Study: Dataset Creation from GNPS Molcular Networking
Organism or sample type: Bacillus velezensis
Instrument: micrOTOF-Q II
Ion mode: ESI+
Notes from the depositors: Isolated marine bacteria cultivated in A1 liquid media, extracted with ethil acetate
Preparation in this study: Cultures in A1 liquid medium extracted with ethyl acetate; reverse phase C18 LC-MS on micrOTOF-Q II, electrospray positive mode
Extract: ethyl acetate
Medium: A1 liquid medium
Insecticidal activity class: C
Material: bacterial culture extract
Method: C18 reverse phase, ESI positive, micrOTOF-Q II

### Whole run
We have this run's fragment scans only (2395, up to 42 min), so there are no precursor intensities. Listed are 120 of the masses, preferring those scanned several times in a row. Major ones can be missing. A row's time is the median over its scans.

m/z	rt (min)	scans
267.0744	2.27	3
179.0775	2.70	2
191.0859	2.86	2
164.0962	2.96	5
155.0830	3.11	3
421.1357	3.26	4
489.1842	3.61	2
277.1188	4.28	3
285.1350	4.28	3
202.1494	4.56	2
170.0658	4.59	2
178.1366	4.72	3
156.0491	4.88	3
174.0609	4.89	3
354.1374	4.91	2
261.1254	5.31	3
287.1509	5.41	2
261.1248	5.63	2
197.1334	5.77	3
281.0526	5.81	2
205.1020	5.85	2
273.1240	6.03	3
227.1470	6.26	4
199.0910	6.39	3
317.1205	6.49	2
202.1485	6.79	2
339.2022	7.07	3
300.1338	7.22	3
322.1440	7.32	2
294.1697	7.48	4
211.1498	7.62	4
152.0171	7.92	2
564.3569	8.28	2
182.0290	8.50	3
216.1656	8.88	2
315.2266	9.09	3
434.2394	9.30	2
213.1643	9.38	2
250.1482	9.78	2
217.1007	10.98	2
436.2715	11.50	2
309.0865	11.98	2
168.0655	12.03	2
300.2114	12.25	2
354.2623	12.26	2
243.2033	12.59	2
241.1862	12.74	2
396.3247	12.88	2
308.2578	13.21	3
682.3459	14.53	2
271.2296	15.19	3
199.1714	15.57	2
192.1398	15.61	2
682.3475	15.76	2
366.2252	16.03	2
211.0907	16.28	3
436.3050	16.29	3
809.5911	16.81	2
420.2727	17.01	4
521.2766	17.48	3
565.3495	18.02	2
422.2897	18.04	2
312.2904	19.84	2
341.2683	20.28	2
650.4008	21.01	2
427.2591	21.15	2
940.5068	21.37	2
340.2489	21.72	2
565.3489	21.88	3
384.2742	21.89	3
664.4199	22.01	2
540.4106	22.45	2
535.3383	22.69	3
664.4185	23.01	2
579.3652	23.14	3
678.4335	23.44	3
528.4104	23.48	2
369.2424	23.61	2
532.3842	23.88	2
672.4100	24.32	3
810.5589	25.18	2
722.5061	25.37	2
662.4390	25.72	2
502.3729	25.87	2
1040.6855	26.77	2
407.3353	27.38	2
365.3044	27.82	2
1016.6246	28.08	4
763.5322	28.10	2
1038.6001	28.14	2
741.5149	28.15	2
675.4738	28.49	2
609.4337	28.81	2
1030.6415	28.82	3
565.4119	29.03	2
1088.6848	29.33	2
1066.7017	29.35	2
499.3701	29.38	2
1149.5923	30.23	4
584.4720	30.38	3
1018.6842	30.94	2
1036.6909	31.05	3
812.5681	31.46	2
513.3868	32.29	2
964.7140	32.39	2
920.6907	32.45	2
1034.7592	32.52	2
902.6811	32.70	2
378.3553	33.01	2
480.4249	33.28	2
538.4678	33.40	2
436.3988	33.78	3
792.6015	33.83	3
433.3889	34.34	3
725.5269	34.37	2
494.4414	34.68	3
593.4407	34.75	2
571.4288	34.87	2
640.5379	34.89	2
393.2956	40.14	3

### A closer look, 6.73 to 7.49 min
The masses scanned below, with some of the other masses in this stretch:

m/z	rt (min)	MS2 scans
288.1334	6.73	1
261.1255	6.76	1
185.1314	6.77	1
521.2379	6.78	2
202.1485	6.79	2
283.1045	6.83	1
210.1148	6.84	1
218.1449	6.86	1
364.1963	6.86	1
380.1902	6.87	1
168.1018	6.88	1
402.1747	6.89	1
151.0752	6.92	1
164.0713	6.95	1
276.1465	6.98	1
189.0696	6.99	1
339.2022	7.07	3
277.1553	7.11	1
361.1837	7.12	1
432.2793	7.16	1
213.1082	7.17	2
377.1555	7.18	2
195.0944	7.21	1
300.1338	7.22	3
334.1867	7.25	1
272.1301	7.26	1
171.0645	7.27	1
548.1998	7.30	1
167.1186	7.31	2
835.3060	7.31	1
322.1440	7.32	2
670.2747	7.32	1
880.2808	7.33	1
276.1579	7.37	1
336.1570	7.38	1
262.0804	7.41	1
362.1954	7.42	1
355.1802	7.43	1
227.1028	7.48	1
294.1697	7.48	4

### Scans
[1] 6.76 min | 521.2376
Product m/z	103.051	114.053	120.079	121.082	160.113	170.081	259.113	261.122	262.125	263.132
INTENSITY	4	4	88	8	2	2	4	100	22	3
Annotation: Ion formula C28H33N4O6+; adduct and structure open. Class: Carboxylic acids and derivatives.
Annotated peaks: 261.122 C14H17N2O3+; 259.113 C19H15O+; 120.079 C8H10N+

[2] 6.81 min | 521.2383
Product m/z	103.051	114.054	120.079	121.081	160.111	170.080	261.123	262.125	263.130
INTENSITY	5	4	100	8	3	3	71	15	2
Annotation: Ion formula C28H33N4O6+; adduct and structure open. Class: Carboxylic acids and derivatives.
Annotated peaks: 120.079 C8H10N+; 103.051 C3H7N2O2+

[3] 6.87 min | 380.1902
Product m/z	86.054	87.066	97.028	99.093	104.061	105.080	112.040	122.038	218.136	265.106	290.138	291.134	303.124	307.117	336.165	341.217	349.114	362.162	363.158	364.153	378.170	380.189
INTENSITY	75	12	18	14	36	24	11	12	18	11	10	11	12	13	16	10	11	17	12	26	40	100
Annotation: Mass differences fit C6H10O5 to 218.136. By mass alone: 112.040 C5H6NO2+, 99.093 C5H11N2+.

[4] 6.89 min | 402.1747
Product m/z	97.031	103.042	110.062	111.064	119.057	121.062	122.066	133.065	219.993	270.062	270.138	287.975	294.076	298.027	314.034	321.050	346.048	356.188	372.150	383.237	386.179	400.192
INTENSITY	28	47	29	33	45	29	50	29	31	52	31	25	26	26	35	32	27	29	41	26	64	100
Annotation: By mass alone: 111.064 C4H7N4+.

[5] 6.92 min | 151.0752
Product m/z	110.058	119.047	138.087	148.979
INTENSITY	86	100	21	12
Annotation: C9H11O2+; most likely C9H10O2 as [M+H]+. No structure assigned.

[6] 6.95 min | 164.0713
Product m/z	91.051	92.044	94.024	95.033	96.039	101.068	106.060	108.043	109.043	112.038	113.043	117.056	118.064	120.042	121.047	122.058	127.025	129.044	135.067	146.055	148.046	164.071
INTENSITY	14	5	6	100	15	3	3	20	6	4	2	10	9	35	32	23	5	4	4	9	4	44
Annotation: C9H10NO2+; most likely C9H9NO2 as [M+H]+. No structure assigned. Much of the strong signal is not assigned to this ion.

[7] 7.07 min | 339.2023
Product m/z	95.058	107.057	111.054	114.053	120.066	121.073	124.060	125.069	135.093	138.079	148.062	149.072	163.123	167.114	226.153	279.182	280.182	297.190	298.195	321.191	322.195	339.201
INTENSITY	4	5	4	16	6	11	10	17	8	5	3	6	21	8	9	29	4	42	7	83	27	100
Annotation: Mass differences fit H2O to 321.191, C2H2O to 297.190, C2H4O2 to 279.182. Tentative formulas, best first: C16H27N4O4+ 0.48.

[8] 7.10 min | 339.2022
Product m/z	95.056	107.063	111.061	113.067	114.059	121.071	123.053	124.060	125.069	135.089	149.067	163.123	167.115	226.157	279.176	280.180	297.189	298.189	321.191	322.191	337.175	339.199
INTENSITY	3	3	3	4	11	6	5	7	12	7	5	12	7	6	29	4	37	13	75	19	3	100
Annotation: Mass differences fit H2O to 321.191, C2H2O to 297.189.

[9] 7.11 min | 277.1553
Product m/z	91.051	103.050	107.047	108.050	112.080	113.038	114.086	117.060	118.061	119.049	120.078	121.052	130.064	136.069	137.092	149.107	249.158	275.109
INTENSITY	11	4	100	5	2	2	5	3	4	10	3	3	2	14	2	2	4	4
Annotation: Ion formula C15H21N2O3+; adduct and structure open. This scan alone may not settle the call. Much of the strong signal is not assigned to this ion.

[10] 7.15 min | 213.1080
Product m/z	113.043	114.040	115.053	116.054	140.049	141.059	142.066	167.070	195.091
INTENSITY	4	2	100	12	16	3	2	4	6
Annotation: Tentative formulas, best first: C10H17N2OS+ 0.09.

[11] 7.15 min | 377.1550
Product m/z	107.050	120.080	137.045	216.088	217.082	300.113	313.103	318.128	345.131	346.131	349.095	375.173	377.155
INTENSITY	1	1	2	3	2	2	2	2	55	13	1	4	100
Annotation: Tentative formulas, best first: C15H25N2O9+ 0.22.

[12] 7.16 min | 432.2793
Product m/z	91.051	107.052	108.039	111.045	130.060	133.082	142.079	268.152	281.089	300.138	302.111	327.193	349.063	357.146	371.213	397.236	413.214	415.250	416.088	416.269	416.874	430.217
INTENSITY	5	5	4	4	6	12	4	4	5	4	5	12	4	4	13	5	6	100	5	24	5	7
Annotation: [M+NH4]+ of C18H38O10, probably Nonaethylene glycol, OCCOCCOCCOCCOCCOCCOCCOCCOCCO. Class: Organooxygen compounds. This scan alone may not settle the call.
Annotated peaks: 415.250 C18H39O10+ (NH3 lost); 111.045 C6H7O2+
Structure candidates for C18H38O10 [M+NH4]+, most likely first: Nonaethylene glycol, OCCOCCOCCOCCOCCOCCOCCOCCOCCO, p=0.77; other, p=0.23

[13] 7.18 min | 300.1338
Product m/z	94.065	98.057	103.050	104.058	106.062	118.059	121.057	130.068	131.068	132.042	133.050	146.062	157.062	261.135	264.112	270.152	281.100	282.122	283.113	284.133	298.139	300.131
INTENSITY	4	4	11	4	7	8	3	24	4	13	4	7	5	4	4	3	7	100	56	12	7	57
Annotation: C16H18N3O3+; most likely C16H17N3O3 as [M+H]+. No structure assigned.
Annotated peaks: 300.131 precursor; 282.122 C16H16N3O2+ (H2O lost); 157.062 C6H9N2O3+; 132.042 C8H6NO+; 118.059 C3H8N3O2+; 103.050 C3H7N2O2+
Structure candidates for C16H17N3O3 [M+H]+, most likely first: O=C1C2CC3(O)c4ccccc4NC3N2C(=O)C2CCCN12, p=0.48; other, p=0.52

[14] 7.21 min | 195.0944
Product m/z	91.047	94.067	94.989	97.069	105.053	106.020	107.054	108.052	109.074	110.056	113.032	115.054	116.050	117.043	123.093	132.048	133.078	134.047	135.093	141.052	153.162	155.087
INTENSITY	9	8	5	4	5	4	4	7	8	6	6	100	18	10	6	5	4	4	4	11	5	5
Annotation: By mass alone: 123.093 C7H11N2+.

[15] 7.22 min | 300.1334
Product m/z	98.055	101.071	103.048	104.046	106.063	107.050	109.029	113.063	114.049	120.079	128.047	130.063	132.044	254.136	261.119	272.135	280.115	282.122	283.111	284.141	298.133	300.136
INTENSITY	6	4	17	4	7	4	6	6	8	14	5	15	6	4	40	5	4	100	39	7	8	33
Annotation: C16H18N3O3+; most likely C16H17N3O3 as [M+H]+. No structure assigned. This scan alone may not settle the call.
Annotated peaks: 282.122 C16H16N3O2+ (H2O lost); 272.135 C15H18N3O2+ (CO lost); 261.119 C14H17N2O3+ (C2HN lost); 132.044 C8H6NO+; 130.063 C9H8N+; 128.047 C9H6N+; 120.079 C8H10N+; 109.029 C6H5O2+; 106.063 C7H8N+; 103.048 C3H7N2O2+
Structure candidates for C16H17N3O3 [M+H]+, most likely first: O=C1C2CC3(O)c4ccccc4NC3N2C(=O)C2CCCN12, p=0.44; other, p=0.56

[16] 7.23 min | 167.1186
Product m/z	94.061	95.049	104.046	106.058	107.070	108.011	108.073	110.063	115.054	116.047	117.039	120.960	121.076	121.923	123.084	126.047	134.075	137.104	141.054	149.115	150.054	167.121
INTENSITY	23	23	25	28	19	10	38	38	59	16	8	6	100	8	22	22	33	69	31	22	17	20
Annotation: Ion formula probably C9H15N2O+. This scan alone may not settle the call. Much of the strong signal is not assigned to this ion.

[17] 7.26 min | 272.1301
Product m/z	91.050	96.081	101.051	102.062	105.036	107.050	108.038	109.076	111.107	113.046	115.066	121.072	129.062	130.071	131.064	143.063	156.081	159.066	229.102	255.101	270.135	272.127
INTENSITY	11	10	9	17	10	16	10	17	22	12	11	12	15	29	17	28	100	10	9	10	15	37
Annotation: Ion formula probably C16H18NO3+.

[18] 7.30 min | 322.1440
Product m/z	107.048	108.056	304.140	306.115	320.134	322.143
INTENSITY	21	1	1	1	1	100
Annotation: Tentative formulas, best first: C17H24NO3S+ 0.11.

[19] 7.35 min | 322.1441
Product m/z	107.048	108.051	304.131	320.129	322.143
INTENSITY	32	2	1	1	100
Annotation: Tentative formulas, best first: C20H20NO3+ 0.87. Top candidate: [M+H]+ of C20H19NO3.

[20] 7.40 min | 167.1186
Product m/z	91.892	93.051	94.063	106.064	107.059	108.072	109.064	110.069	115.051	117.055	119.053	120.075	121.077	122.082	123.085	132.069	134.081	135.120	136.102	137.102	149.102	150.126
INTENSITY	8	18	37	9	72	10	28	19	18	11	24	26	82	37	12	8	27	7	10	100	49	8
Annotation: Ion formula probably C9H15N2O+. This scan alone may not settle the call. Much of the strong signal is not assigned to this ion.

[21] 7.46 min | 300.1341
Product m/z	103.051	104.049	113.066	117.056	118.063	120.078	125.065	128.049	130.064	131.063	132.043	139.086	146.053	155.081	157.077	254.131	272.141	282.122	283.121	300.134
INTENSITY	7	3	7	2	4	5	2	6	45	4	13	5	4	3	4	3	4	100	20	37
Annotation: C16H18N3O3+; most likely C16H17N3O3 as [M+H]+. No structure assigned.
Annotated peaks: 300.134 precursor; 282.122 C16H16N3O2+ (H2O lost); 272.141 C15H18N3O2+ (CO lost); 139.086 C7H11N2O+; 132.043 C8H6NO+; 130.064 C9H8N+; 128.049 C9H6N+; 103.051 C3H7N2O2+
Structure candidates for C16H17N3O3 [M+H]+, most likely first: O=C1C2CC3(O)c4ccccc4NC3N2C(=O)C2CCCN12, p=0.48; other, p=0.52

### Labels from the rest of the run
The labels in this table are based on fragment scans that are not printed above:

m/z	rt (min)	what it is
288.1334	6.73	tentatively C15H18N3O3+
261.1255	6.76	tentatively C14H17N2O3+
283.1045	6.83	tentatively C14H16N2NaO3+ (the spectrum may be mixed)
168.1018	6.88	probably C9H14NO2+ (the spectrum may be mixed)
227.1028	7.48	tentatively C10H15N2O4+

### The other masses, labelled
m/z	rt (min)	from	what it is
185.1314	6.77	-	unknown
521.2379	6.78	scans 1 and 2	C28H33N4O6+
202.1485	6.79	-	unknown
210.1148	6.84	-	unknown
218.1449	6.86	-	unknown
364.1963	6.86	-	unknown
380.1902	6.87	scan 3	unknown
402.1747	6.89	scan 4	unknown
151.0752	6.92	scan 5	probably C9H10O2 [M+H]+
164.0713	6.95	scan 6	probably C9H9NO2 [M+H]+ (the spectrum may be mixed)
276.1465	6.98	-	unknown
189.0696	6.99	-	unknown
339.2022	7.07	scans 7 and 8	unknown
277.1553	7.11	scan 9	probably C15H21N2O3+ (the spectrum may be mixed)
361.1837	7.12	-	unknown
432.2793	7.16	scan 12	likely Nonaethylene glycol, C18H38O10 [M+NH4]+, usually a lab contaminant
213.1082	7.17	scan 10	unknown
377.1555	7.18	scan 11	unknown
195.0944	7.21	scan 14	unknown
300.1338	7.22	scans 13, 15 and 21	probably C16H17N3O3 [M+H]+
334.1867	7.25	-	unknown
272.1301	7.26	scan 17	tentatively C16H18NO3+
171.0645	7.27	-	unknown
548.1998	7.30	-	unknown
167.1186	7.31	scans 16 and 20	tentatively C9H15N2O+ (the spectrum may be mixed)
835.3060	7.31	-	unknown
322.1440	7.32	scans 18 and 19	unknown
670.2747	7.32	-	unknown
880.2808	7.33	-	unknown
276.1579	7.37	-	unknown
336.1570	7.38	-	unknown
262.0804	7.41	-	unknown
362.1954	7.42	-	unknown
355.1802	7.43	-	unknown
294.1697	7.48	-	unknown